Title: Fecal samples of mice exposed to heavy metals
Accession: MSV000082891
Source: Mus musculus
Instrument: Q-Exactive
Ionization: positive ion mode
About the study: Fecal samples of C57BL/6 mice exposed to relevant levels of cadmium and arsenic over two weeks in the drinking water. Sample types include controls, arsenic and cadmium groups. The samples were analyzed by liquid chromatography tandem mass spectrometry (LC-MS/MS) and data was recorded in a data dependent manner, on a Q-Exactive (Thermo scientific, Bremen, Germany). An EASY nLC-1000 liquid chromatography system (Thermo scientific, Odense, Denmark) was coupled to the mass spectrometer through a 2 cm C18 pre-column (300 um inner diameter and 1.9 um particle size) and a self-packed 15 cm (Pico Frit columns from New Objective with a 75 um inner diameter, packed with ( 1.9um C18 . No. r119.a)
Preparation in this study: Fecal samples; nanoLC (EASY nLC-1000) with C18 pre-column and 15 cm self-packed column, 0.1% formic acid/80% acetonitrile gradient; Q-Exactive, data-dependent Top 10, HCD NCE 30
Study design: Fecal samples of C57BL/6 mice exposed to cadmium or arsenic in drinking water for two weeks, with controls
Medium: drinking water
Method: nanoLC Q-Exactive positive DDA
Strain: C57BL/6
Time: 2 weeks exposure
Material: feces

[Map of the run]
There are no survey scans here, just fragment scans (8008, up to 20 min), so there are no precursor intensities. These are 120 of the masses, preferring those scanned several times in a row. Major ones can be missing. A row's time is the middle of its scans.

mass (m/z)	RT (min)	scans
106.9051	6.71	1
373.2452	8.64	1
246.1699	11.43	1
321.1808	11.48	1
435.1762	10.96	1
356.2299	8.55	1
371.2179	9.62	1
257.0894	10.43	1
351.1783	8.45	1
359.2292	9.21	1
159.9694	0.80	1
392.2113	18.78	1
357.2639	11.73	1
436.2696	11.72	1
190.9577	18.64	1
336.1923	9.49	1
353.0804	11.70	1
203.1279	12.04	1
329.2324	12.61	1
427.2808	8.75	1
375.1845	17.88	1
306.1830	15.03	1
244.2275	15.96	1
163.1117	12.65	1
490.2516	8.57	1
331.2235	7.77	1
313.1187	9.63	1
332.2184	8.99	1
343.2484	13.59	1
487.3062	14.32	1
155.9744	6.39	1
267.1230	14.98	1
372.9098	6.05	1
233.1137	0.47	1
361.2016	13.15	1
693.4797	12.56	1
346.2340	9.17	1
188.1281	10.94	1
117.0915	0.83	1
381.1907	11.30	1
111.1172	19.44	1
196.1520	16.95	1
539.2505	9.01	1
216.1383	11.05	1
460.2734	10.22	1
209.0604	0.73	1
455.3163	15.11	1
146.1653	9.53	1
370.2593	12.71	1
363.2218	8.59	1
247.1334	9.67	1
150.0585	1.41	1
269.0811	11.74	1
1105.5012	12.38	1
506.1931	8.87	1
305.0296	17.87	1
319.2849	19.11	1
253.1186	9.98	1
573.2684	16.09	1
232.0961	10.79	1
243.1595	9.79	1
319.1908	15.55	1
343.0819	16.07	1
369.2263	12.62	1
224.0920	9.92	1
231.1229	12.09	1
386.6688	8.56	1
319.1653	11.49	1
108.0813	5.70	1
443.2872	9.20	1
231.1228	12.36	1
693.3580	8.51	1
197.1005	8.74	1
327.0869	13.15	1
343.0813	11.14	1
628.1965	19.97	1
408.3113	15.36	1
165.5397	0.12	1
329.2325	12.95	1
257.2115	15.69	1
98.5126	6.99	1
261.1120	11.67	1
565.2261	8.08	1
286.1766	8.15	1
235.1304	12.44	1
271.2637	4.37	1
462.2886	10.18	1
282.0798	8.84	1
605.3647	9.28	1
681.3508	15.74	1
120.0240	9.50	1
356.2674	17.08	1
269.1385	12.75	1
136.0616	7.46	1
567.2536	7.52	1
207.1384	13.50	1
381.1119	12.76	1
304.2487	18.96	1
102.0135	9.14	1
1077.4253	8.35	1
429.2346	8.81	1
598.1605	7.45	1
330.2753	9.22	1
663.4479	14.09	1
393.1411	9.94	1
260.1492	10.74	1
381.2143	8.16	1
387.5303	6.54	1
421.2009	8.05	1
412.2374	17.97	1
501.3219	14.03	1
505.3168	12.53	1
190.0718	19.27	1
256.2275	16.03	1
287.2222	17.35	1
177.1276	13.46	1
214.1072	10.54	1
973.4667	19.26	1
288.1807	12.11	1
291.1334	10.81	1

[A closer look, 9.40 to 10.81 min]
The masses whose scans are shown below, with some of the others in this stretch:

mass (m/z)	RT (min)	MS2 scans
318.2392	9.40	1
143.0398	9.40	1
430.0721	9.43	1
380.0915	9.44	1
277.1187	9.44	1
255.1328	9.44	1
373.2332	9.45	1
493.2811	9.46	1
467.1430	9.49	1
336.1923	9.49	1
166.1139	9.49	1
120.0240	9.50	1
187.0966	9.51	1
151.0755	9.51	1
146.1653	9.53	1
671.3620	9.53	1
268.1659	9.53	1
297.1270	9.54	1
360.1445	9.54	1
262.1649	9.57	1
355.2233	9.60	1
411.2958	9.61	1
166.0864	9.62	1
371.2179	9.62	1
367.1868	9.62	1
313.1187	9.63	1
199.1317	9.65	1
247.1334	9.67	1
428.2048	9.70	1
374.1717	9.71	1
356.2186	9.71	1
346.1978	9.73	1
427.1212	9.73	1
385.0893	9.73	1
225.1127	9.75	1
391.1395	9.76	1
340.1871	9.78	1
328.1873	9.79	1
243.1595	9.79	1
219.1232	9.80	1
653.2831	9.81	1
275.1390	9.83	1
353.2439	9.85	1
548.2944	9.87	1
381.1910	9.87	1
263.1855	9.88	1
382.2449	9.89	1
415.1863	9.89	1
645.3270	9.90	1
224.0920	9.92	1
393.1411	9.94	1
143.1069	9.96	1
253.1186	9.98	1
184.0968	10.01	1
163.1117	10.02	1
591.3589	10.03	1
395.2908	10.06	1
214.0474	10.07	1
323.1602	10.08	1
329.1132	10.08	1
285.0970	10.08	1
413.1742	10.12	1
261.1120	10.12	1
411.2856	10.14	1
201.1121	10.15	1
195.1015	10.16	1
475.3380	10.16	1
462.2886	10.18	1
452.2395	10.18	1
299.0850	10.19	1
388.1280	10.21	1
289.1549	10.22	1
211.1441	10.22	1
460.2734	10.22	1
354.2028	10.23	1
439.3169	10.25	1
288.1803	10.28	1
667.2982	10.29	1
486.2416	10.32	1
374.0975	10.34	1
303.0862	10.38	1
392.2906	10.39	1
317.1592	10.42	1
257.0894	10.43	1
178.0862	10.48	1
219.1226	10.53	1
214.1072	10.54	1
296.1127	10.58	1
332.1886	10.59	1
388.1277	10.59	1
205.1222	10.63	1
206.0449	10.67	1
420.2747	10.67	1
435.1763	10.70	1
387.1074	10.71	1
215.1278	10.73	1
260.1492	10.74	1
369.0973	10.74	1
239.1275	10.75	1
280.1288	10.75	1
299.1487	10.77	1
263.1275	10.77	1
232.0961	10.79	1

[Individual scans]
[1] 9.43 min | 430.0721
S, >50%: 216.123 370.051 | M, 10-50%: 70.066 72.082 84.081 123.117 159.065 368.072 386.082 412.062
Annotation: Neutral losses: H2O to 412.062. By mass alone: 123.117 C9H15+, 84.081 C5H10N+, 72.082 C4H10N+, 70.066 C4H8N+. Possible markers: 84.081 (lysine or pipecolate immonium), 70.066 (proline immonium).

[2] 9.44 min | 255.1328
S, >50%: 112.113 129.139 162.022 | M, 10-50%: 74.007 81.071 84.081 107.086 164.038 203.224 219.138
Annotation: Ion formula probably C12H19N2O4+. This scan alone may not settle the call.

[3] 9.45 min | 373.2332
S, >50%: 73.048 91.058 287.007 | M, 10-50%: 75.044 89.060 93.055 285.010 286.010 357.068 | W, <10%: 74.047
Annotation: Ion formula probably C18H33N2O6+. This scan alone may not settle the call. Much of the strong signal is not assigned to this ion.

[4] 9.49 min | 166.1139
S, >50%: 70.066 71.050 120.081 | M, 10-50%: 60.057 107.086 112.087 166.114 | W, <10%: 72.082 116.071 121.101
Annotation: No confident match or formula.

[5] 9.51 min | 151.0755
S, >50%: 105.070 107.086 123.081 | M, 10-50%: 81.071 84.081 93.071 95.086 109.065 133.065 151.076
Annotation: Neutral losses: CO to 123.081, C2H2O to 109.065, CO2 to 107.086, CH2O2 to 105.070. By mass alone: 123.081 C8H11O+, 109.065 C7H9O+, 107.086 C8H11+, 105.070 C8H9+, 95.086 C7H11+, 93.071 C7H9+, 81.071 C6H9+.

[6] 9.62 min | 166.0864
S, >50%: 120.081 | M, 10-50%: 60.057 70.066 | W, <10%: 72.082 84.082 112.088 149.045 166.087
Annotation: [M+H]+ of C9H11NO2, probably Phenylalanine, NC(Cc1ccccc1)C(=O)O.
Peak formulas, by exact mass: 166.087 precursor; 120.081 C8H10N+ phenylalanine immonium; 84.082 C5H10N+ (loss of C4H2O2); 70.066 C4H8N+ (loss of C5H4O2)
Structure candidates for C9H11NO2 [M+H]+, most likely first: Phenylalanine, NC(Cc1ccccc1)C(=O)O (0.78); not listed (0.22)

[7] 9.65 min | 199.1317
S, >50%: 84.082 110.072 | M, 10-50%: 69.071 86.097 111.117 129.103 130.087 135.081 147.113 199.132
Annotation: By mass alone: 130.087 C6H12NO2+, 111.117 C8H15+, 110.072 C5H8N3+. Possible markers: 110.072 (histidine immonium).

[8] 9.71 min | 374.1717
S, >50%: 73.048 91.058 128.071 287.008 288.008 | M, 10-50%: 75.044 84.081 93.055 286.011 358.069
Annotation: Composition C19H24N3O5+; not identified further. This scan alone may not settle the call. Much of the strong signal is not assigned to this ion.

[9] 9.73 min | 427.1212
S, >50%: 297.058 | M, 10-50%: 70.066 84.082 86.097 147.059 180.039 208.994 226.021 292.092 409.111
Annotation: By mass alone: 86.097 C5H12N+, 84.082 C5H10N+, 70.066 C4H8N+. Possible markers: 84.082 (lysine or pipecolate immonium), 70.066 (proline immonium). Candidate ion formulas, none certain: C15H27N2O8S2+, score 0.09.

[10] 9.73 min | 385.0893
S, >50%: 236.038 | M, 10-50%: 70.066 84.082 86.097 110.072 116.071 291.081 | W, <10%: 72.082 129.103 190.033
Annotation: By mass alone: 129.103 C6H13N2O+, 116.071 C5H10NO2+, 110.072 C5H8N3+, 86.097 C5H12N+, 84.082 C5H10N+, 72.082 C4H10N+, 70.066 C4H8N+. Possible markers: 86.097 (leucine or isoleucine immonium), 84.082 (lysine or pipecolate immonium).

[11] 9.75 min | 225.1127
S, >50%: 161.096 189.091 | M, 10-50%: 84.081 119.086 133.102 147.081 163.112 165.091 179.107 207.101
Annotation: Neutral losses: 2 H2O to 189.091, CH2O2 to 179.107, C2H4O2 to 165.091, CH2O2 + H2O to 161.096. By mass alone: 133.102 C10H13+, 119.086 C9H11+, 84.081 C5H10N+. Possible markers: 84.081 (lysine or pipecolate immonium).

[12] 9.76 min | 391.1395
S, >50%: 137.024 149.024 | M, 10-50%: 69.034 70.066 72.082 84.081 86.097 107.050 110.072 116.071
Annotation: By mass alone: 116.071 C5H10NO2+, 110.072 C5H8N3+, 107.050 C7H7O+, 86.097 C5H12N+, 84.081 C5H10N+, 72.082 C4H10N+, 70.066 C4H8N+, 69.034 C4H5O+. Possible markers: 110.072 (histidine immonium), 86.097 (leucine or isoleucine immonium), 84.081 (lysine or pipecolate immonium).

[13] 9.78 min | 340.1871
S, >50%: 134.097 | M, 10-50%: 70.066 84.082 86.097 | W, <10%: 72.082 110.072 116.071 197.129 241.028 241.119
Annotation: C16H26N3O5+; most likely C16H25N3O5 as [M+H]+. No structure assigned.
Peak formulas, by exact mass: 241.119 C11H17N2O4+ (loss of C5H9NO); 197.129 C10H17N2O2+ (loss of C6H9NO3); 134.097 C9H12N+; 116.071 C5H10NO2+; 110.072 C5H8N3+; 86.097 C5H12N+; 84.082 C5H10N+; 72.082 C4H10N+; 70.066 C4H8N+

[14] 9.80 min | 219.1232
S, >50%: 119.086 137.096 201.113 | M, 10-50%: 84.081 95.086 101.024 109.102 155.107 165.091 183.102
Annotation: Neutral losses: H2O to 201.113, 2 H2O to 183.102, 3 H2O to 165.091, CH2O2 + H2O to 155.107. By mass alone: 109.102 C8H13+, 101.024 C4H5O3+, 95.086 C7H11+, 84.081 C5H10N+.

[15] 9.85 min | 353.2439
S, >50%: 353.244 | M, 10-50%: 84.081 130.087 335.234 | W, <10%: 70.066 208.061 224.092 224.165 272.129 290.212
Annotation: Composition C19H33N2O4+; not identified further. Class: Carboxylic acids and derivatives. This scan alone may not settle the call.
Peak formulas, by exact mass: 353.244 precursor; 335.234 C19H31N2O3+ (loss of H2O); 290.212 C18H28NO2+ (loss of CH5NO2); 224.165 C13H22NO2+ (loss of C6H11NO2); 224.092 C11H14NO4+ (loss of C8H19N); 130.087 C6H12NO2+; 84.081 C5H10N+; 70.066 C4H8N+
Structure candidates for C19H32N2O4 [M+H]+, most likely first: CC(C)CC(=NCCCCC(N)C(=O)O)C1=C(O)CC(C)(C)CC1=O (0.12); not listed (0.88)

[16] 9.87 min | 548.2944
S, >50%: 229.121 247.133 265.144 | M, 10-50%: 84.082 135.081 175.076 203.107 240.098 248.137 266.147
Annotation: By mass alone: 84.082 C5H10N+. Possible markers: 84.082 (lysine or pipecolate immonium).

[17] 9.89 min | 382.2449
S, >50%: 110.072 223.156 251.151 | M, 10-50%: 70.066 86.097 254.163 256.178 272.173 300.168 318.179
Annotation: [M+H]+ of C18H31N5O4; a weak lead is CCC(C)C(NC(=O)C(N)Cc1cnc[nH]1)C(=O)NC(CC(C)C)C(=O)O or something close to it. Class: Polypeptides.
Peak formulas, by exact mass: 300.168 C12H22N5O4+ (loss of C6H10); 272.173 C11H22N5O3+ (loss of C7H10O); 256.178 C11H22N5O2+ (loss of C7H10O2); 254.163 C11H20N5O2+ (loss of C7H12O2); 251.151 C12H19N4O2+ (loss of C6H13NO2); 223.156 C11H19N4O+ (loss of C7H13NO3); 110.072 C5H8N3+; 86.097 C5H12N+; 70.066 C4H8N+

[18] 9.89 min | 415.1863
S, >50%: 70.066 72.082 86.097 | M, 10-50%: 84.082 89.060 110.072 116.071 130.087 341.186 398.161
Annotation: Neutral losses: NH3 to 398.161, C2H2O3 to 341.186. Candidate ion formulas, none certain: C22H27N2O6+, score 0.87. The first would be C22H26N2O6 as [M+H]+. Assuming C22H27N2O6+: fragment formulas: 398.161 C22H24NO6+, 341.186 C20H25N2O3+, 130.087 C6H12NO2+, 116.071 C5H10NO2+, 86.097 C5H12N+, 84.082 C5H10N+, 72.082 C4H10N+, 70.066 C4H8N+.

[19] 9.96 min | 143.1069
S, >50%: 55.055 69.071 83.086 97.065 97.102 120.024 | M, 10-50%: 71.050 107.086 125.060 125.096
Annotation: C8H15O2+; most likely C8H14O2 as [M+H]+. No structure assigned.
Peak formulas, by exact mass: 125.096 C8H13O+ (loss of H2O); 107.086 C8H11+ (loss of 2 H2O); 97.102 C7H13+ (loss of CH2O2); 97.065 C6H9O+ (loss of C2H6O); 83.086 C6H11+ (loss of C2H4O2); 71.050 C4H7O+ (loss of C4H8O); 69.071 C5H9+ (loss of C3H6O2); 55.055 C4H7+ (loss of C4H8O2)

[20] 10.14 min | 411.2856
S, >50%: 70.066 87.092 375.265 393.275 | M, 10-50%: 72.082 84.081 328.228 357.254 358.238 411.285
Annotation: C22H39N2O5+; most likely C22H38N2O5 as [M+H]+. No structure assigned.
Peak formulas, by exact mass: 411.285 precursor; 393.275 C22H37N2O4+ (loss of H2O); 375.265 C22H35N2O3+ (loss of 2 H2O); 357.254 C22H33N2O2+ (loss of 3 H2O); 328.228 C21H30NO2+; 87.092 C4H11N2+; 84.081 C5H10N+; 72.082 C4H10N+; 70.066 C4H8N+

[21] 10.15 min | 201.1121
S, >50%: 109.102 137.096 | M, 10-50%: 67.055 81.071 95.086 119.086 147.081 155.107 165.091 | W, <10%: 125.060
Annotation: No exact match. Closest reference: Azelaic acid, O=C(O)CCCCCCCC(=O)O ([M+H]+ 189.1121), shifted by +12.0000 (+C). Formula C10H16O4, [M+H]+. Treat the relationship as a lead only.
Peak formulas, by exact mass: 165.091 C10H13O2+ (loss of 2 H2O); 155.107 C9H15O2+ (loss of CH2O2); 147.081 C10H11O+ (loss of 3 H2O); 137.096 C9H13O+ (loss of CH2O2 + H2O); 119.086 C9H11+; 109.102 C8H13+ (loss of C2H4O4); 95.086 C7H11+ (loss of C3H6O4); 81.071 C6H9+ (loss of C4H8O4); 67.055 C5H7+ (loss of C5H10O4)

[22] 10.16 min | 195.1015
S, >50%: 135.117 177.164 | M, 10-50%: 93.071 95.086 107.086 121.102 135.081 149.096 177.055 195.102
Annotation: Composition C11H15O3+; not identified further.
Peak formulas, by exact mass: 195.102 precursor; 149.096 C10H13O+ (loss of CH2O2); 135.081 C9H11O+ (loss of C2H4O2); 121.102 C9H13+ (loss of C2H2O3); 107.086 C8H11+ (loss of C3H4O3); 95.086 C7H11+ (loss of C4H4O3); 93.071 C7H9+ (loss of C4H6O3)

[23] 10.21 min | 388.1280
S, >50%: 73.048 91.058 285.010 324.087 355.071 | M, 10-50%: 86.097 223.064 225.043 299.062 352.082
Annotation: Likely siloxane background ion.

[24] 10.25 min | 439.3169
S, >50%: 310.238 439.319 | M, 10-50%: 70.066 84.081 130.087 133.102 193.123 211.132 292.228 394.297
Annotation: Neutral losses: CH3NO to 394.297. Candidate ion formulas, none certain: C24H43N2O5+, score 0.69. Assuming C24H43N2O5+: fragment formulas: 394.297 C23H40NO4+, 310.238 C18H32NO3+, 292.228 C18H30NO2+, 193.123 C12H17O2+, 133.102 C10H13+, 130.087 C6H12NO2+, 84.081 C5H10N+, 70.066 C4H8N+.

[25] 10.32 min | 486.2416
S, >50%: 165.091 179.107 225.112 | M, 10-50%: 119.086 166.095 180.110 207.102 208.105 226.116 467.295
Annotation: Ion formula probably C24H37O10+. The selected precursor is its M+1 isotope peak.

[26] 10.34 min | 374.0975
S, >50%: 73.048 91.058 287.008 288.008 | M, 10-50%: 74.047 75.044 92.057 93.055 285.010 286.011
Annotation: By mass alone: 93.055 C3H9O3+, 75.044 C3H7O2+.

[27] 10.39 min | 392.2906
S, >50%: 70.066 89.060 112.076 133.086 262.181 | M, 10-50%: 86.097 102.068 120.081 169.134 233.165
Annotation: By mass alone: 120.081 C8H10N+, 112.076 C6H10NO+, 89.060 C4H9O2+, 86.097 C5H12N+, 70.066 C4H8N+. Possible markers: 120.081 (phenylalanine immonium), 89.060 (polyethylene glycol unit), 86.097 (leucine or isoleucine immonium).

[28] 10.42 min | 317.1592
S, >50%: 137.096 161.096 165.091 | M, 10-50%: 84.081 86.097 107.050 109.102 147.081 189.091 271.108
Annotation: Neutral losses: C6H12O6 to 137.096. By mass alone: 109.102 C8H13+, 107.050 C7H7O+, 86.097 C5H12N+, 84.081 C5H10N+. Possible markers: 86.097 (leucine or isoleucine immonium), 84.081 (lysine or pipecolate immonium).

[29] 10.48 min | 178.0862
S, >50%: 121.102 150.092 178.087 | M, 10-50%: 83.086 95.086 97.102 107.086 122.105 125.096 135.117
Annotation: C10H12NO2+; most likely C10H11NO2 as [M+H]+. No structure assigned.
Peak formulas, by exact mass: 178.087 precursor; 150.092 C9H12NO+ (loss of CO); 107.086 C8H11+ (loss of C2HNO2); 95.086 C7H11+ (loss of C3HNO2)

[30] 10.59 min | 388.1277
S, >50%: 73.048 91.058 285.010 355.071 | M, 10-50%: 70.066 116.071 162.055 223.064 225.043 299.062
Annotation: Likely siloxane background ion.

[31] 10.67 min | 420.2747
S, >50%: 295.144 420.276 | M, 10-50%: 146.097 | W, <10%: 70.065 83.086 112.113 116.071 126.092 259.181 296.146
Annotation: Ion formula probably C24H38NO5+.

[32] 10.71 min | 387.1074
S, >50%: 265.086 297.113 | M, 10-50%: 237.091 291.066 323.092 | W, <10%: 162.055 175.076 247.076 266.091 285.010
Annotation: C20H19O8+; most likely C20H18O8 as [M+H]+. No structure assigned.
Peak formulas, by exact mass: 323.092 C19H15O5+ (loss of CH2O2 + H2O); 297.113 C18H17O4+ (loss of C2H2O4); 291.066 C18H11O4+; 265.086 C17H13O3+ (loss of C3H6O5); 247.076 C17H11O2+ (loss of C3H8O6); 237.091 C16H13O2+ (loss of C4H6O6); 175.076 C11H11O2+
Structure candidates for C20H18O8 [M+H]+, most likely first: COc1cc(C=C2C(=O)OC(c3ccc(O)c(OC)c3)C2C(=O)O)ccc1O (0.08); COc1cc(C=C(C(=O)O)C(=Cc2ccc(O)c(OC)c2)C(=O)O)ccc1O (0.06); DCA-CC, COc1cc(C2Oc3c(OC)cc(C=CC(=O)O)cc3C2C(=O)O)ccc1O (0.05); COc1cc(C=C(C(=O)O)c2c(C=CC(=O)O)ccc(OC)c2O)ccc1O (0.03); not listed (0.78)

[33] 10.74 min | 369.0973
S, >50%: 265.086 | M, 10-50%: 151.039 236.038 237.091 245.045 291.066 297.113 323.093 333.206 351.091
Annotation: Ion formula probably C20H17O7+.
Peak formulas, by exact mass: 323.093 C19H15O5+ (loss of CH2O2); 297.113 C18H17O4+ (loss of C2O3); 291.066 C18H11O4+ (loss of C2H6O3); 265.086 C17H13O3+ (loss of C3H4O4); 245.045 C13H9O5+ (loss of C7H8O2); 237.091 C16H13O2+ (loss of C4H4O5); 151.039 C8H7O3+
Structure candidates for C20H18O8 [M+H-H2O]+, most likely first: DCA-CC, COc1cc(C2Oc3c(OC)cc(C=CC(=O)O)cc3C2C(=O)O)ccc1O (0.09); COc1cc(C=C2C(=O)OC(c3ccc(O)c(OC)c3)C2C(=O)O)ccc1O (0.07); Dehydrodiferulic dilactone, COc1cc(C2OC(=O)C3C(c4ccc(O)c(OC)c4)OC(=O)C23)ccc1O (0.07); COc1cc(C=C(C(=O)O)C(=Cc2ccc(O)c(OC)c2)C(=O)O)ccc1O (0.03); not listed (0.74)

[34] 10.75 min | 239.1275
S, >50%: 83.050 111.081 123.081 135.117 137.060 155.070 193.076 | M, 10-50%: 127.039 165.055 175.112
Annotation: Ion formula probably C13H19O4+.
Peak formulas, by exact mass: 175.112 C12H15O+ (loss of CH2O2 + H2O); 165.055 C9H9O3+ (loss of C4H10O); 155.070 C8H11O3+ (loss of C5H8O); 137.060 C8H9O2+ (loss of C5H10O2); 135.117 C10H15+ (loss of C3H4O4); 127.039 C6H7O3+ (loss of C7H12O); 123.081 C8H11O+ (loss of C5H8O3); 111.081 C7H11O+ (loss of C6H8O3); 83.050 C5H7O+ (loss of C8H12O3)

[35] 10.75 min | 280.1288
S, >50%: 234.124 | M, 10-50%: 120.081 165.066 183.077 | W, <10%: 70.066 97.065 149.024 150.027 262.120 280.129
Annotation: Ion formula probably C13H18N3O4+.
Peak formulas, by exact mass: 280.129 precursor; 262.120 C13H16N3O3+ (loss of H2O); 234.124 C12H16N3O2+ (loss of CH2O2); 183.077 C8H11N2O3+ (loss of C5H7NO); 165.066 C8H9N2O2+ (loss of C5H9NO2); 149.024 C8H5O3+ (loss of C5H13N3O); 120.081 C8H10N+ (loss of C5H8N2O4); 97.065 C6H9O+ (loss of C7H9N3O3); 70.066 C4H8N+
Structure candidates for C13H17N3O4 [M+H]+, most likely first: Cc1nn(C)c(=O)c(C(=O)N2CCCC2C(=O)O)c1C (0.30); not listed (0.70)

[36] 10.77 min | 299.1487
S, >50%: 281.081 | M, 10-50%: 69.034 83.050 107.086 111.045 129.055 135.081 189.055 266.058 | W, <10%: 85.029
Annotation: Ion formula probably C15H23O6+. This scan alone may not settle the call.
Peak formulas, by exact mass: 135.081 C9H11O+ (loss of C6H12O5); 129.055 C6H9O3+ (loss of C9H14O3); 111.045 C6H7O2+ (loss of C9H16O4); 107.086 C8H11+ (loss of C7H12O6); 85.029 C4H5O2+; 83.050 C5H7O+; 69.034 C4H5O+

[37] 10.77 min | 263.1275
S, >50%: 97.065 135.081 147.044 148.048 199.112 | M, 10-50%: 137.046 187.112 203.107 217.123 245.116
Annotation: Neutral losses: CH2O2 to 217.123, C2H4O2 to 203.107, CH2O2 + H2O to 199.112. By mass alone: 97.065 C6H9O+.

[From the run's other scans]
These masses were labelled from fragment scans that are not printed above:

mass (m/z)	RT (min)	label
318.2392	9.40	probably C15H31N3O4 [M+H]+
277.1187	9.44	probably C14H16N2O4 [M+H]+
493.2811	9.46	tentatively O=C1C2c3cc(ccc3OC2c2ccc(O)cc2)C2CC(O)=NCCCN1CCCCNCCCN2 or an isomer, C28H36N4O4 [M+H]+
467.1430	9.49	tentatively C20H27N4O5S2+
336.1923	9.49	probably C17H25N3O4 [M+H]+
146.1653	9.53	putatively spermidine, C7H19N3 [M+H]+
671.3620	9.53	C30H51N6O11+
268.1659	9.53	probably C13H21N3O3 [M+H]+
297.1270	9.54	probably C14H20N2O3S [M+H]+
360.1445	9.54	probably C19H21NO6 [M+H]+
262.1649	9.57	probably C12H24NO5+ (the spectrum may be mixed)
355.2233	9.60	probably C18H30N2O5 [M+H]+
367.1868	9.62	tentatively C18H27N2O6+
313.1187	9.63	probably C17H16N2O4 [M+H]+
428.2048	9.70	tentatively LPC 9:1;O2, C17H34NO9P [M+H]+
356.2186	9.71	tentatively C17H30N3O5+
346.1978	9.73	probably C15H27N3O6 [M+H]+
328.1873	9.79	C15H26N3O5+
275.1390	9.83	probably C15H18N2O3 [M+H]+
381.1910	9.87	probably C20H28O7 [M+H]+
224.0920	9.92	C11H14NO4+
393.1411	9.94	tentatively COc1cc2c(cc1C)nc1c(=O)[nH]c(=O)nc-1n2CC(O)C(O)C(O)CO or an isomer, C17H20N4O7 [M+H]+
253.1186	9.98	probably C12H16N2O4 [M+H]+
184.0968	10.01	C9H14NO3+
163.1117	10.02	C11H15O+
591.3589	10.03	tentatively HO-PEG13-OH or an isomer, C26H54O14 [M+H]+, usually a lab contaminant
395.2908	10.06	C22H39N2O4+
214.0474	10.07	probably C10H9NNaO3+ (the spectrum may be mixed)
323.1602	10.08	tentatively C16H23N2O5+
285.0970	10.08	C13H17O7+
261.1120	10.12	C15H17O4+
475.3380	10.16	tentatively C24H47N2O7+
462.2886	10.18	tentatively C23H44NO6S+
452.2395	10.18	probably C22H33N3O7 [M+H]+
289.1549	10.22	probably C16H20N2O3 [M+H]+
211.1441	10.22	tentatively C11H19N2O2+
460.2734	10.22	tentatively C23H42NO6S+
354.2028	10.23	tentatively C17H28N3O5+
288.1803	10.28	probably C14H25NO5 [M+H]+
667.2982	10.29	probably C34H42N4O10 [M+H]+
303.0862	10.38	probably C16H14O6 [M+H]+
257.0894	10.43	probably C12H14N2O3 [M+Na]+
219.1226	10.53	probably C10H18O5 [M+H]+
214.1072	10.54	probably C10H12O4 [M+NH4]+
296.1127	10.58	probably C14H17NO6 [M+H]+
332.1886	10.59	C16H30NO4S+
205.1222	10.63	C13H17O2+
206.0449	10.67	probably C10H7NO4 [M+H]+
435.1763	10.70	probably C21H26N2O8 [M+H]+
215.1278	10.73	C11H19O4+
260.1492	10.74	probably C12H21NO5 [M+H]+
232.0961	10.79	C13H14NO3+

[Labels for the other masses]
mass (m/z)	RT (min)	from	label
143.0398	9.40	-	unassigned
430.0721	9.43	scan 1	unassigned
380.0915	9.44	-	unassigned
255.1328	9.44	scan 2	tentatively C12H19N2O4+
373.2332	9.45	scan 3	tentatively C18H33N2O6+ (the spectrum may be mixed)
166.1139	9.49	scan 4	unassigned
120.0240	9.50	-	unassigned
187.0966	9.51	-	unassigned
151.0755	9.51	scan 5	unassigned
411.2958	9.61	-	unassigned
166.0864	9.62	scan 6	likely Phenylalanine, C9H11NO2 [M+H]+
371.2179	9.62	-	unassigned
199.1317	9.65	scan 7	unassigned
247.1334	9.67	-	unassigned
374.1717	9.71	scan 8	probably C19H24N3O5+ (the spectrum may be mixed)
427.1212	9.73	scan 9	unassigned
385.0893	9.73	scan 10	unassigned
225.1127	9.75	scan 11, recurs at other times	unassigned (perhaps background, or a peak's tail)
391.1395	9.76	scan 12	unassigned
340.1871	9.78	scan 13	probably C16H25N3O5 [M+H]+
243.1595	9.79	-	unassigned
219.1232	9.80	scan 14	unassigned
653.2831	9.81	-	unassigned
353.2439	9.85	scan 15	probably C19H33N2O4+
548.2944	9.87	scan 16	unassigned
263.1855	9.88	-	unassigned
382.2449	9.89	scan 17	tentatively CCC(C)C(NC(=O)C(N)Cc1cnc[nH]1)C(=O)NC(CC(C)C)C(=O)O or an isomer, C18H31N5O4 [M+H]+
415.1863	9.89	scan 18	unassigned
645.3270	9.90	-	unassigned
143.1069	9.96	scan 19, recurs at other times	probably C8H14O2 [M+H]+ (perhaps background, or a peak's tail)
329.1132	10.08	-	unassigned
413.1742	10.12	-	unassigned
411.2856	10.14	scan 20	probably C22H38N2O5 [M+H]+
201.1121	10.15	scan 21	probably C10H16O4 [M+H]+
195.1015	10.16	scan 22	C11H15O3+
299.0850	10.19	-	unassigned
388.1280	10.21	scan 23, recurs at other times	probably a siloxane background ion (perhaps background, or a peak's tail)
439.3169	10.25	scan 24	unassigned
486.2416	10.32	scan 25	perhaps an isotope peak of C24H37O10+
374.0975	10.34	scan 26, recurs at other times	unassigned (perhaps background, or a peak's tail)
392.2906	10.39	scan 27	unassigned
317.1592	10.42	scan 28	unassigned
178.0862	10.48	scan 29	probably C10H11NO2 [M+H]+
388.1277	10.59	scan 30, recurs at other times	probably a siloxane background ion (perhaps background, or a peak's tail)
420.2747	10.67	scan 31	tentatively C24H38NO5+
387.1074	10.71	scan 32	probably C20H18O8 [M+H]+
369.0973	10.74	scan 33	tentatively C20H17O7+
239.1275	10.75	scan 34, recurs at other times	tentatively C13H19O4+ (perhaps background, or a peak's tail)
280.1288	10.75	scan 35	tentatively C13H18N3O4+
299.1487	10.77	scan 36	tentatively C15H23O6+
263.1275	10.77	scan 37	unassigned